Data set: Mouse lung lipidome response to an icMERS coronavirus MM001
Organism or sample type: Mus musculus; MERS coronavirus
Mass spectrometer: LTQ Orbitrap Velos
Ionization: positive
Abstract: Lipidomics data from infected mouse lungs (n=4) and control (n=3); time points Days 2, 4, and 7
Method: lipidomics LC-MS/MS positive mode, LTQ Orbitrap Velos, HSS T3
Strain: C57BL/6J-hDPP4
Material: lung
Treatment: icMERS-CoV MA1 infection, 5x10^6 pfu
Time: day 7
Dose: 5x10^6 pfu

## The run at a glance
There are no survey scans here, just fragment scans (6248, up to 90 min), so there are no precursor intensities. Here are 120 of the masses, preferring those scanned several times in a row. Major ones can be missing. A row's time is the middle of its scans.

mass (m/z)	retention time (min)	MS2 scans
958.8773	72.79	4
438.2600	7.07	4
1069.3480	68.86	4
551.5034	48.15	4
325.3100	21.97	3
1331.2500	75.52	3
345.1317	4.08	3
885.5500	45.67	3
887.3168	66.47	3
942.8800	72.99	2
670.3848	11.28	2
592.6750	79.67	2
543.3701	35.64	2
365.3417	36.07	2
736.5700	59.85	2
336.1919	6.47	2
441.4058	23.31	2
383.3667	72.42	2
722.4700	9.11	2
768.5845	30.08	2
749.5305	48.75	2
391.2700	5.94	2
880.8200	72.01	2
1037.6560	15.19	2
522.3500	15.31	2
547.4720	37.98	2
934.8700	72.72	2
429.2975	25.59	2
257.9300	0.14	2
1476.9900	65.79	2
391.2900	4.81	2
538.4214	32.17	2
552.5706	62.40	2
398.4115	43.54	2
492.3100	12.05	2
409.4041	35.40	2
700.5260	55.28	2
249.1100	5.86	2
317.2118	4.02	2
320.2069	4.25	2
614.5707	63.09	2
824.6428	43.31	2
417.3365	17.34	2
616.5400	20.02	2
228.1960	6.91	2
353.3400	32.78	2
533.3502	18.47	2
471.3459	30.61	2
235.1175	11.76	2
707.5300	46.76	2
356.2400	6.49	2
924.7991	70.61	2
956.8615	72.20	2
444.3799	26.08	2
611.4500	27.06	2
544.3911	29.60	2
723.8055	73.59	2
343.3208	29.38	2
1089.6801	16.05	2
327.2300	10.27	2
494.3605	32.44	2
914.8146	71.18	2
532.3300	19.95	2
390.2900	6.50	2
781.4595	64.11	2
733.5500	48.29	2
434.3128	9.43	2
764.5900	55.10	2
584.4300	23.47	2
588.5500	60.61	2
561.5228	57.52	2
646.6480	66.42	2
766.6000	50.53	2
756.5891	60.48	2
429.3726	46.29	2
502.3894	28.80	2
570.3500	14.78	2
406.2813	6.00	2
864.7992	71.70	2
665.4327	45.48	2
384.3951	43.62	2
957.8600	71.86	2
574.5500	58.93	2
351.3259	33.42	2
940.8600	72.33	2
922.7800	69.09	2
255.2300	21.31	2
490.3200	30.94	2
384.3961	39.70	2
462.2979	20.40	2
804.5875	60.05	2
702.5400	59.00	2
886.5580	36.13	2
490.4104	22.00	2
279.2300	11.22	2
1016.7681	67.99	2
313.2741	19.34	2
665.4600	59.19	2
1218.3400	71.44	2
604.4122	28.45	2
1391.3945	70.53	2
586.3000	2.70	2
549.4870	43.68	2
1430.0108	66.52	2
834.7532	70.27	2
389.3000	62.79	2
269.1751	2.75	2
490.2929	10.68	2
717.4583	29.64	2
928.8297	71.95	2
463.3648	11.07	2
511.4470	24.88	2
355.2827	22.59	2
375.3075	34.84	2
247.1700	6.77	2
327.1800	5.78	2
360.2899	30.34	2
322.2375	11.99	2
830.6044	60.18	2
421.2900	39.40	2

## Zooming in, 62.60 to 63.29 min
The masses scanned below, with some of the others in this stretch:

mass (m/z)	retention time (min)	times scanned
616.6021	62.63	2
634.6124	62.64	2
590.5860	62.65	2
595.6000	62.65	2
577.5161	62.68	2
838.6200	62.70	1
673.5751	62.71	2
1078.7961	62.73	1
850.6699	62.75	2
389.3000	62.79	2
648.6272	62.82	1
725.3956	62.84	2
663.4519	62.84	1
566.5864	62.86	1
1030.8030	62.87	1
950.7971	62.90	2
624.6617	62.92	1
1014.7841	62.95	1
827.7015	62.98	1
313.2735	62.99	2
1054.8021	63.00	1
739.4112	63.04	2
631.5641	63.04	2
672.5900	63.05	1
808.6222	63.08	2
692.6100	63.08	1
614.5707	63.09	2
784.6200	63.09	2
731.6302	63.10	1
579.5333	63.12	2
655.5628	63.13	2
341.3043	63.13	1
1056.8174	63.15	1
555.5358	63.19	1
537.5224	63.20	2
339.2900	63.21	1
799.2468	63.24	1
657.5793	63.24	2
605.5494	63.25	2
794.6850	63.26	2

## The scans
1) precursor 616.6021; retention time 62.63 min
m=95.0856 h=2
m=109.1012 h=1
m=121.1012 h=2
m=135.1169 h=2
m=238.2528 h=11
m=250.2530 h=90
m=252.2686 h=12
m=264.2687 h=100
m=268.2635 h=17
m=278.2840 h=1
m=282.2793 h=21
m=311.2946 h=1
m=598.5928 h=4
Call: ceramide; Cer 41:2;O2; C41H79NO3; [M+H-H2O]+.
Peak assignments: m/z 282.2793 C18H36NO+ | m/z 268.2635 C17H34NO+ | m/z 264.2687 C18H34N+ | m/z 252.2686 C17H34N+ | m/z 250.2530 C17H32N+ | m/z 238.2528 C16H32N+

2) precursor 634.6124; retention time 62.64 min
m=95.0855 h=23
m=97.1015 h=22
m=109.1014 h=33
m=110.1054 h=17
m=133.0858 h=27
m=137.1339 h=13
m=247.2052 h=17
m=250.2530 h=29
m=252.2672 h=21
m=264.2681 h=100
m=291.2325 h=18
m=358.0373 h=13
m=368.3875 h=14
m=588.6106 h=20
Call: Ion C41H80NO3+, likely [M+H]+ of C41H79NO3; structure open. Class: Sphingolipids.
Peak assignments: m/z 588.6106 C40H78NO+ | m/z 368.3875 C24H50NO+ | m/z 291.2325 C19H31O2+ | m/z 264.2681 C18H34N+ | m/z 252.2672 C17H34N+ | m/z 250.2530 C17H32N+ | m/z 247.2052 C17H27O+ | m/z 109.1014 C8H13+ | m/z 97.1015 C7H13+ | m/z 95.0855 C7H11+

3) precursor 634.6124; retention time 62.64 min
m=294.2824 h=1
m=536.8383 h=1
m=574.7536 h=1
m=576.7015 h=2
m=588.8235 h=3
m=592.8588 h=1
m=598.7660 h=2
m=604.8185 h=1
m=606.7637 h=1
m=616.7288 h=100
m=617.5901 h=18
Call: The ion is C41H80NO3+. A better scan would help confirm this. Some main peaks are unassigned, so the spectrum may be mixed.

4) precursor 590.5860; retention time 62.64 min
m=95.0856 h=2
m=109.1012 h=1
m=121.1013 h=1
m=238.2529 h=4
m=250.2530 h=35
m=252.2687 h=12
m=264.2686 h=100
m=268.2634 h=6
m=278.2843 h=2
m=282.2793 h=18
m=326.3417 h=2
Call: Level 3: Cer 39:1;O2 | C39H77NO3 | [M+H-H2O]+. Only the total of carbons and double bonds is known.
Peak assignments: m/z 282.2793 C18H36NO+ | m/z 268.2634 C17H34NO+ | m/z 264.2686 C18H34N+ | m/z 252.2687 C17H34N+ | m/z 250.2530 C17H32N+ | m/z 238.2529 C16H32N+

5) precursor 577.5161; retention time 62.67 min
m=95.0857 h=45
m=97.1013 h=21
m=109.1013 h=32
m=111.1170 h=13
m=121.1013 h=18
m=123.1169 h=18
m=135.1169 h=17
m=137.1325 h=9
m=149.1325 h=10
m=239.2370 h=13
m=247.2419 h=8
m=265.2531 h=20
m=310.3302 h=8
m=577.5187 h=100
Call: The ion is C37H69O4+. Class: Glycerolipids.
Peak assignments: m/z 577.5187 precursor | m/z 265.2531 C18H33O+ | m/z 247.2419 C18H31+ | m/z 239.2370 C16H31O+ | m/z 149.1325 C11H17+ | m/z 137.1325 C10H17+ | m/z 135.1169 C10H15+ | m/z 123.1169 C9H15+ | m/z 121.1013 C9H13+ | m/z 111.1170 C8H15+ | m/z 109.1013 C8H13+ | m/z 97.1013 C7H13+ | m/z 95.0857 C7H11+

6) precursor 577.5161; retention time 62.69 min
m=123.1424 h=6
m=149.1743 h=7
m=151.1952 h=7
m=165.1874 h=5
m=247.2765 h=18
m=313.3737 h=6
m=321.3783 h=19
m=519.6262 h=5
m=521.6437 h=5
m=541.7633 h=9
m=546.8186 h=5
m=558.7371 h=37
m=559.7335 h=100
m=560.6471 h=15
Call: The ion is C37H69O4+. A better scan would help confirm this.

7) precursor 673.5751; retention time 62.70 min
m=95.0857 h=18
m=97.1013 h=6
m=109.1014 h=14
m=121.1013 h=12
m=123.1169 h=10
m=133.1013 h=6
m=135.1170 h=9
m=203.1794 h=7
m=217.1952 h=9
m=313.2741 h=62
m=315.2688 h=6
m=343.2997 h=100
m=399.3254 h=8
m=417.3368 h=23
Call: Ion C43H77O5+, likely [M+H]+ of C43H76O5; structure open. Class: Glycerolipids.
Peak assignments: m/z 417.3368 C27H45O3+ | m/z 399.3254 C27H43O2+ | m/z 343.2997 C24H39O+ | m/z 315.2688 C22H35O+ | m/z 313.2741 C19H37O3+ | m/z 217.1952 C16H25+ | m/z 203.1794 C15H23+ | m/z 135.1170 C10H15+ | m/z 133.1013 C10H13+ | m/z 123.1169 C9H15+ | m/z 121.1013 C9H13+ | m/z 109.1014 C8H13+ | m/z 97.1013 C7H13+ | m/z 95.0857 C7H11+

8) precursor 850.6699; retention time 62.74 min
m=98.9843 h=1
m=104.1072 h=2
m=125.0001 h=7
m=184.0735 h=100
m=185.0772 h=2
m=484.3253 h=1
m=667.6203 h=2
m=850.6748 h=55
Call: ether phosphatidylcholine; PC O-42:5; C50H92NO7P; [M+H]+. Sum composition; the individual chains are not resolved.
Peak assignments: m/z 850.6748 precursor | m/z 184.0735 C5H15NO4P+ | m/z 125.0001 C2H6O4P+

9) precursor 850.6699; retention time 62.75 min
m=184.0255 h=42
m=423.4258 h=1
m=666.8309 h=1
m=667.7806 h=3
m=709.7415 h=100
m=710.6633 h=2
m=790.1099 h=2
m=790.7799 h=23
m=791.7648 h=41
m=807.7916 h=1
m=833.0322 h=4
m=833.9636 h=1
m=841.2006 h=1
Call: Best ion formula, uncertain: C50H93NO7P+. A better scan would help confirm this.

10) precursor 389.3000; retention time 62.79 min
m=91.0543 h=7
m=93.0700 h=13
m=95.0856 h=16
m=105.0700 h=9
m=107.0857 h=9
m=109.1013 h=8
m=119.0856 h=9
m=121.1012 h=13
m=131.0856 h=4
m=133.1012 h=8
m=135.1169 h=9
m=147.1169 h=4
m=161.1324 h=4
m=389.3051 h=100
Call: By mass alone: 161.1324 C12H17+, 147.1169 C11H15+, 135.1169 C10H15+, 133.1012 C10H13+, 131.0856 C10H11+, 121.1012 C9H13+, 119.0856 C9H11+, 109.1013 C8H13+, 107.0857 C8H11+, 105.0700 C8H9+, 95.0856 C7H11+, 93.0700 C7H9+, 91.0543 C7H7+. Possible markers: 91.0543 (benzyl or tropylium). Formula candidates: C20H41N2O5+ 0.29. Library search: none.

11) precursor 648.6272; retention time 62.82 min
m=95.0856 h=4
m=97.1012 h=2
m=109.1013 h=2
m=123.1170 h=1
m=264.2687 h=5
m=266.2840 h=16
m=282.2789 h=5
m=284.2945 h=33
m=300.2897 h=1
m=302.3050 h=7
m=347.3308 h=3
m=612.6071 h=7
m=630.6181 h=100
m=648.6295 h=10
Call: Tentatively the lipid Cer 42:2;O2 (C42H81NO3, [M+H]+).
Peak assignments: m/z 648.6295 precursor | m/z 630.6181 C42H80NO2+ | m/z 612.6071 C42H78NO+ | m/z 302.3050 C18H40NO2+ | m/z 284.2945 C18H38NO+ | m/z 282.2789 C18H36NO+ | m/z 266.2840 C18H36N+ | m/z 264.2687 C18H34N+

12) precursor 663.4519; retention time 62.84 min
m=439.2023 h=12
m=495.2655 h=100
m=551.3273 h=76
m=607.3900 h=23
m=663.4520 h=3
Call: [M+H]+ of C42H63O4P, probably Tris(2,4-di-tert-butylphenyl)phosphate, CC(C)(C)c1ccc(OP(=O)(Oc2ccc(C(C)(C)C)cc2C(C)(C)C)Oc2ccc(C(C)(C)C)cc2C(C)(C)C)c(C(C)(C)C)c1. Class: Organic phosphoric acids and derivatives.
Peak assignments: m/z 663.4520 precursor | m/z 607.3900 C38H56O4P+ | m/z 551.3273 C34H48O4P+ | m/z 495.2655 C30H40O4P+ | m/z 439.2023 C26H32O4P+
Structure candidates for C42H63O4P [M+H]+, most likely first: 0.80 Tris(2,4-di-tert-butylphenyl)phosphate, CC(C)(C)c1ccc(OP(=O)(Oc2ccc(C(C)(C)C)cc2C(C)(C)C)Oc2ccc(C(C)(C)C)cc2C(C)(C)C)c(C(C)(C)C)c1 | 0.04 tris(3,5-ditert-butylphenyl) phosphate, CC(C)(C)c1cc(OP(=O)(Oc2cc(C(C)(C)C)cc(C(C)(C)C)c2)Oc2cc(C(C)(C)C)cc(C(C)(C)C)c2)cc(C(C)(C)C)c1 | 0.16 something else

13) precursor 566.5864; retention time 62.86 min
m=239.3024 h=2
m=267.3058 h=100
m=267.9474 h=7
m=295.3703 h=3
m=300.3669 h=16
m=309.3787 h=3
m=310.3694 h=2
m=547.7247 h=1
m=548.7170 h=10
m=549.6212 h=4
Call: Formula candidates: C37H76NO2+ 0.44. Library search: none.

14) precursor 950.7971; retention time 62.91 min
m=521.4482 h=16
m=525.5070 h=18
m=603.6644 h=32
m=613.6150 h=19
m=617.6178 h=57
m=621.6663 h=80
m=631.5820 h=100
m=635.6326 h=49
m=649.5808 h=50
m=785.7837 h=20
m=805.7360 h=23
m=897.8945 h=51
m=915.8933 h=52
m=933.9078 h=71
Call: The ion is C57H108NO9+. A better scan would help confirm this.

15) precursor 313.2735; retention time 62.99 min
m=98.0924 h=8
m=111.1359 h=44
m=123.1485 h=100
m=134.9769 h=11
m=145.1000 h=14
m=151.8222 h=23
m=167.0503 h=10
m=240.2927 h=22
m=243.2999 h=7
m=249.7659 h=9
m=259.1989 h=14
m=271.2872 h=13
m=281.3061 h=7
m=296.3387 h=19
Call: The ion is C19H37O3+. A better scan would help confirm this. Some main peaks are unassigned, so the spectrum may be mixed.

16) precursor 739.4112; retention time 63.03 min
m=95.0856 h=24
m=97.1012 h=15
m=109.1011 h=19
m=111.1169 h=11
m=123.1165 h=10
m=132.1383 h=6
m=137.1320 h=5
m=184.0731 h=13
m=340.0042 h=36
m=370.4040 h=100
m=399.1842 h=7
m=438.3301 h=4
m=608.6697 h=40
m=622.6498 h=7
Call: By mass alone: 132.1383 C7H18NO+, 123.1165 C9H15+, 111.1169 C8H15+, 109.1011 C8H13+, 97.1012 C7H13+, 95.0856 C7H11+. No formula scored well. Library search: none.

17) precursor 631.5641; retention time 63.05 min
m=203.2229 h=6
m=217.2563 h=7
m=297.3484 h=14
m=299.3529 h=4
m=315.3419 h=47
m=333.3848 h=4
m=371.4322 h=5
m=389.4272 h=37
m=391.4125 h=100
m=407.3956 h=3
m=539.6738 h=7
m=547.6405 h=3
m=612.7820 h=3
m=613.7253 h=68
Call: The ion is C41H75O4+. A better scan would help confirm this.

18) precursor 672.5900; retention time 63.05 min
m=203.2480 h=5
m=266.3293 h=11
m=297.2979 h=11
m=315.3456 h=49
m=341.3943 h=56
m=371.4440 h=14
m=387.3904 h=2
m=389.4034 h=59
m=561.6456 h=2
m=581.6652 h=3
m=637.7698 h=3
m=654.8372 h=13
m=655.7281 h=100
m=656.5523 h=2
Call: Best ion formula, uncertain: C43H78NO4+. Another ion of the same compound would help confirm this. Some main peaks are unassigned, so the spectrum may be mixed.

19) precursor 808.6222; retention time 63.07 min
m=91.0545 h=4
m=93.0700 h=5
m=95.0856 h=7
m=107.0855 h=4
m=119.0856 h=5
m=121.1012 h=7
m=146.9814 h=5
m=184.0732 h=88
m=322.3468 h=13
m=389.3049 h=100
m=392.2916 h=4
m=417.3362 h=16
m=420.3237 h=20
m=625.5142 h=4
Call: Best ion formula, uncertain: C47H87NO7P+. A better scan would help confirm this.
Peak assignments: m/z 625.5142 C34H74O7P+ | m/z 417.3362 C27H45O3+ | m/z 392.2916 C20H43NO4P+ | m/z 389.3049 C25H41O3+ | m/z 322.3468 C22H44N+ | m/z 184.0732 C5H15NO4P+ | m/z 121.1012 C9H13+ | m/z 119.0856 C9H11+ | m/z 107.0855 C8H11+ | m/z 95.0856 C7H11+ | m/z 93.0700 C7H9+ | m/z 91.0545 C7H7+

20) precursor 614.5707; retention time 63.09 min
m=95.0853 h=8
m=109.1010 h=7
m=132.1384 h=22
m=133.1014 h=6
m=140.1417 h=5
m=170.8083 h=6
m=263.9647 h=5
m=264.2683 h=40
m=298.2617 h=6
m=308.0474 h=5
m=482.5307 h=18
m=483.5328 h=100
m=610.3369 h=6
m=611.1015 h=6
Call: Best ion formula, uncertain: C37H76NO5+. A better scan would help confirm this.

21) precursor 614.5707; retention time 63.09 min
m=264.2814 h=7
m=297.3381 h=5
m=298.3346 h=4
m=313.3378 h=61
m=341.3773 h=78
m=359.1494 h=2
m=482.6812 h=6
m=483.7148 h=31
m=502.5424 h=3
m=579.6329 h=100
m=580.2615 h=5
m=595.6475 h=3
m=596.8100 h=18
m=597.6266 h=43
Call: Best ion formula, uncertain: C37H76NO5+. A better scan would help confirm this. Some main peaks are unassigned, so the spectrum may be mixed.

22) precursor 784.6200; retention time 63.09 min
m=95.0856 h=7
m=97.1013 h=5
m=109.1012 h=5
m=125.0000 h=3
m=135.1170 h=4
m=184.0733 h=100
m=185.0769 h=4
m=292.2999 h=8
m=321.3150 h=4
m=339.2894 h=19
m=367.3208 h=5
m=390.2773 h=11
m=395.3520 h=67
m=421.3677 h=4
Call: Tentatively the lipid PE O-40:3 (C45H86NO7P, [M+H]+). A better scan would help confirm this.
Peak assignments: m/z 395.3520 C25H47O3+ | m/z 367.3208 C23H43O3+ | m/z 339.2894 C21H39O3+ | m/z 292.2999 C20H38N+ | m/z 184.0733 C5H15NO4P+ | m/z 109.1012 C8H13+ | m/z 97.1013 C7H13+ | m/z 95.0856 C7H11+

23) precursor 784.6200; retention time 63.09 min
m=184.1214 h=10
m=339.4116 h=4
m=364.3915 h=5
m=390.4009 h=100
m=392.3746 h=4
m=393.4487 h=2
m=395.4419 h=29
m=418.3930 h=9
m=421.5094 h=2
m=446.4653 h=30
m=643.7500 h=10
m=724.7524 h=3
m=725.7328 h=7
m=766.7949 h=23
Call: Best ion formula, uncertain: C45H87NO7P+. A better scan would help confirm this. Some main peaks are unassigned, so the spectrum may be mixed.

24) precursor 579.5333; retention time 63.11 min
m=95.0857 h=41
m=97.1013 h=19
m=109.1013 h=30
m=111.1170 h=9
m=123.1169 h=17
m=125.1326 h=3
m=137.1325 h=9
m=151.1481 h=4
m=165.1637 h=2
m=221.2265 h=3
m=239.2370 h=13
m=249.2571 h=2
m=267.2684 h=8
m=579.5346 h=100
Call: Best ion formula, uncertain: C37H71O4+.
Peak assignments: m/z 579.5346 precursor | m/z 267.2684 C18H35O+ | m/z 249.2571 C18H33+ | m/z 239.2370 C16H31O+ | m/z 221.2265 C16H29+ | m/z 165.1637 C12H21+ | m/z 151.1481 C11H19+ | m/z 137.1325 C10H17+ | m/z 125.1326 C9H17+ | m/z 123.1169 C9H15+ | m/z 111.1170 C8H15+ | m/z 109.1013 C8H13+ | m/z 97.1013 C7H13+ | m/z 95.0857 C7H11+

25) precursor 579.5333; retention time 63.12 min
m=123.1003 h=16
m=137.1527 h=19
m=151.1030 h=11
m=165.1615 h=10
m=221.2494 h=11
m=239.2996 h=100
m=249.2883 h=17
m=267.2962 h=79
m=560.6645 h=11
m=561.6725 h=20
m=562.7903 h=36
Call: The ion is C37H71O4+. A better scan would help confirm this.

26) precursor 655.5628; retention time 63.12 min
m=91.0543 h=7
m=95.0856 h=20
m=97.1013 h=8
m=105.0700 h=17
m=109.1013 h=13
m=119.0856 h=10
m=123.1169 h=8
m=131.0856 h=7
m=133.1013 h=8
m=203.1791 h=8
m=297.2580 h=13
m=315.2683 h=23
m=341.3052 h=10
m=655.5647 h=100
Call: Ion C43H75O4+, likely [M+H-H2O]+ of C43H76O5; structure open. Class: Glycerolipids.
Peak assignments: m/z 655.5647 precursor | m/z 341.3052 C21H41O3+ | m/z 315.2683 C22H35O+ | m/z 297.2580 C22H33+ | m/z 203.1791 C15H23+ | m/z 133.1013 C10H13+ | m/z 131.0856 C10H11+ | m/z 123.1169 C9H15+ | m/z 119.0856 C9H11+ | m/z 109.1013 C8H13+ | m/z 105.0700 C8H9+ | m/z 97.1013 C7H13+ | m/z 95.0856 C7H11+ | m/z 91.0543 C7H7+

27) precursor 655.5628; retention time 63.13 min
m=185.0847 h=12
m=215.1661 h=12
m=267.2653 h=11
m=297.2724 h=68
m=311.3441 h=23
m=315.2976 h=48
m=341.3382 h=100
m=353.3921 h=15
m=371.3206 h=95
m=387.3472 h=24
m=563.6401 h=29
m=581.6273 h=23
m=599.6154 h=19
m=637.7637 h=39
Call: The ion is C43H75O4+. A better scan would help confirm this.

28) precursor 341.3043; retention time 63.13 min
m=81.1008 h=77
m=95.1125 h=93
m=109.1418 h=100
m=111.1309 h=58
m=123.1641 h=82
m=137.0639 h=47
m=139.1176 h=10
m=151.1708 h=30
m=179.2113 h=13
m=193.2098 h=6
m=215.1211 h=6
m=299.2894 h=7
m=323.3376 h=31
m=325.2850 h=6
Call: The ion is C21H41O3+. A better scan would help confirm this.

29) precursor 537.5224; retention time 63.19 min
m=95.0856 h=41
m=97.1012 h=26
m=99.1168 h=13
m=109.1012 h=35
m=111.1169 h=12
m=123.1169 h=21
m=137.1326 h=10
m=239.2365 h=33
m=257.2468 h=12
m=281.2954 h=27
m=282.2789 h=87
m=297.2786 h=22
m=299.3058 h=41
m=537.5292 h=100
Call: By mass alone: 137.1326 C10H17+, 123.1169 C9H15+, 111.1169 C8H15+, 109.1012 C8H13+, 99.1168 C7H15+, 97.1012 C7H13+, 95.0856 C7H11+. No formula scored well. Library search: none.

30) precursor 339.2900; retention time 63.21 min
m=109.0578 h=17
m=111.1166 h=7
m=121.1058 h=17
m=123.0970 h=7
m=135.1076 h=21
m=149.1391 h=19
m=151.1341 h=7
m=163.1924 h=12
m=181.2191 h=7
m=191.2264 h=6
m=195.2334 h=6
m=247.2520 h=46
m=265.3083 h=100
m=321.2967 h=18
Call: Best ion formula, uncertain: C21H39O3+. A better scan would help confirm this. Some main peaks are unassigned, so the spectrum may be mixed.

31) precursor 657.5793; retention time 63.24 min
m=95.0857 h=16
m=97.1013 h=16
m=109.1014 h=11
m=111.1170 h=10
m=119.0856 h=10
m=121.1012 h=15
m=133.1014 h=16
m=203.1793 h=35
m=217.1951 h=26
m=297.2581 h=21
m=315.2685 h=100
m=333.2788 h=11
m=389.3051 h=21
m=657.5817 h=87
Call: The ion is C43H77O4+. Class: Glycerolipids.
Peak assignments: m/z 657.5817 precursor | m/z 389.3051 C25H41O3+ | m/z 333.2788 C22H37O2+ | m/z 315.2685 C22H35O+ | m/z 297.2581 C22H33+ | m/z 217.1951 C16H25+ | m/z 203.1793 C15H23+ | m/z 133.1014 C10H13+ | m/z 121.1012 C9H13+ | m/z 119.0856 C9H11+ | m/z 111.1170 C8H15+ | m/z 109.1014 C8H13+ | m/z 97.1013 C7H13+ | m/z 95.0857 C7H11+

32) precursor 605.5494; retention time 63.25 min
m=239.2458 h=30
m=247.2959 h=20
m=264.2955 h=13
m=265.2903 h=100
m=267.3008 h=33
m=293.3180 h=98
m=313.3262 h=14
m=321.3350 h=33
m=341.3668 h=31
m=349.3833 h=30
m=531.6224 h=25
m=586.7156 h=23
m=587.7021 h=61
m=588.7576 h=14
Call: The ion is C39H73O4+. A better scan would help confirm this.

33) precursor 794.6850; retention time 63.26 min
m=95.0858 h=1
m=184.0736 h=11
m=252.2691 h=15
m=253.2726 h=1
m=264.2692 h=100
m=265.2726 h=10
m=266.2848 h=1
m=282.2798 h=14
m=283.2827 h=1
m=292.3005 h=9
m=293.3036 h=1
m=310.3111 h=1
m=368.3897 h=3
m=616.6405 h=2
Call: Ion C48H92NO7+, likely [M+H-H2O]+ of C48H93NO8; structure open. Class: Sphingolipids.
Peak assignments: m/z 292.3005 C20H38N+ | m/z 282.2798 C18H36NO+ | m/z 264.2692 C18H34N+ | m/z 252.2691 C17H34N+

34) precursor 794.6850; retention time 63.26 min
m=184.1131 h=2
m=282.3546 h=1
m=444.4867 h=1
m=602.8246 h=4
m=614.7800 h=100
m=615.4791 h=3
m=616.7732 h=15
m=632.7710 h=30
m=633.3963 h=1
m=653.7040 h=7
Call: The ion is C48H92NO7+. A better scan would help confirm this. Some main peaks are unassigned, so the spectrum may be mixed.

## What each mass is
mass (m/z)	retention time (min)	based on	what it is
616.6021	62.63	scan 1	Cer 41:2;O2, C41H79NO3 [M+H-H2O]+
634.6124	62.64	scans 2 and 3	probably C41H79NO3 [M+H]+
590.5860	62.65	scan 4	Cer 39:1;O2, C39H77NO3 [M+H-H2O]+
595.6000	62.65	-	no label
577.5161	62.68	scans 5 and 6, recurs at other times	C37H69O4+ (perhaps background, or a peak's tail)
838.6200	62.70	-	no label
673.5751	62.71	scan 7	probably C43H76O5 [M+H]+
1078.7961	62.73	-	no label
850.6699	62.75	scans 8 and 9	PC O-42:5, C50H92NO7P [M+H]+
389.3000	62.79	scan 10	no label
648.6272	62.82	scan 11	tentatively Cer 42:2;O2, C42H81NO3 [M+H]+
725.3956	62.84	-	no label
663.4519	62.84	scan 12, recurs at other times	likely Tris(2,4-di-tert-butylphenyl)phosphate, C42H63O4P [M+H]+, usually a lab contaminant (perhaps background, or a peak's tail)
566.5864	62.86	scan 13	no label
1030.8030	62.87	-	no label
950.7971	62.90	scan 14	probably C57H108NO9+
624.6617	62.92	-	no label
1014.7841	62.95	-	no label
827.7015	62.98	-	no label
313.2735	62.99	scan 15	probably C19H37O3+ (the spectrum may be mixed)
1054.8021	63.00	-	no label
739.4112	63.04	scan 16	no label
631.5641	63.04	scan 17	probably C41H75O4+
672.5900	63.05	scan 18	tentatively C43H78NO4+ (the spectrum may be mixed)
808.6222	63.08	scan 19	tentatively C47H87NO7P+
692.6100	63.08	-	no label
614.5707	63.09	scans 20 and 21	tentatively C37H76NO5+
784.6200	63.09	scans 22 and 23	tentatively PE O-40:3, C45H86NO7P [M+H]+
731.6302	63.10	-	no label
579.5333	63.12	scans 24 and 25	tentatively C37H71O4+
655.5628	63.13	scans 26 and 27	probably C43H76O5 [M+H-H2O]+
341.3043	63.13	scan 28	probably C21H41O3+
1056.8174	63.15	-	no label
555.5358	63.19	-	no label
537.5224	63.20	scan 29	no label
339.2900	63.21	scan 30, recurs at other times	tentatively C21H39O3+ (the spectrum may be mixed) (perhaps background, or a peak's tail)
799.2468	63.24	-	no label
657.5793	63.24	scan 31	C43H77O4+
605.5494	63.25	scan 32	probably C39H73O4+
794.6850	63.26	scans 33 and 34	probably C48H93NO8 [M+H-H2O]+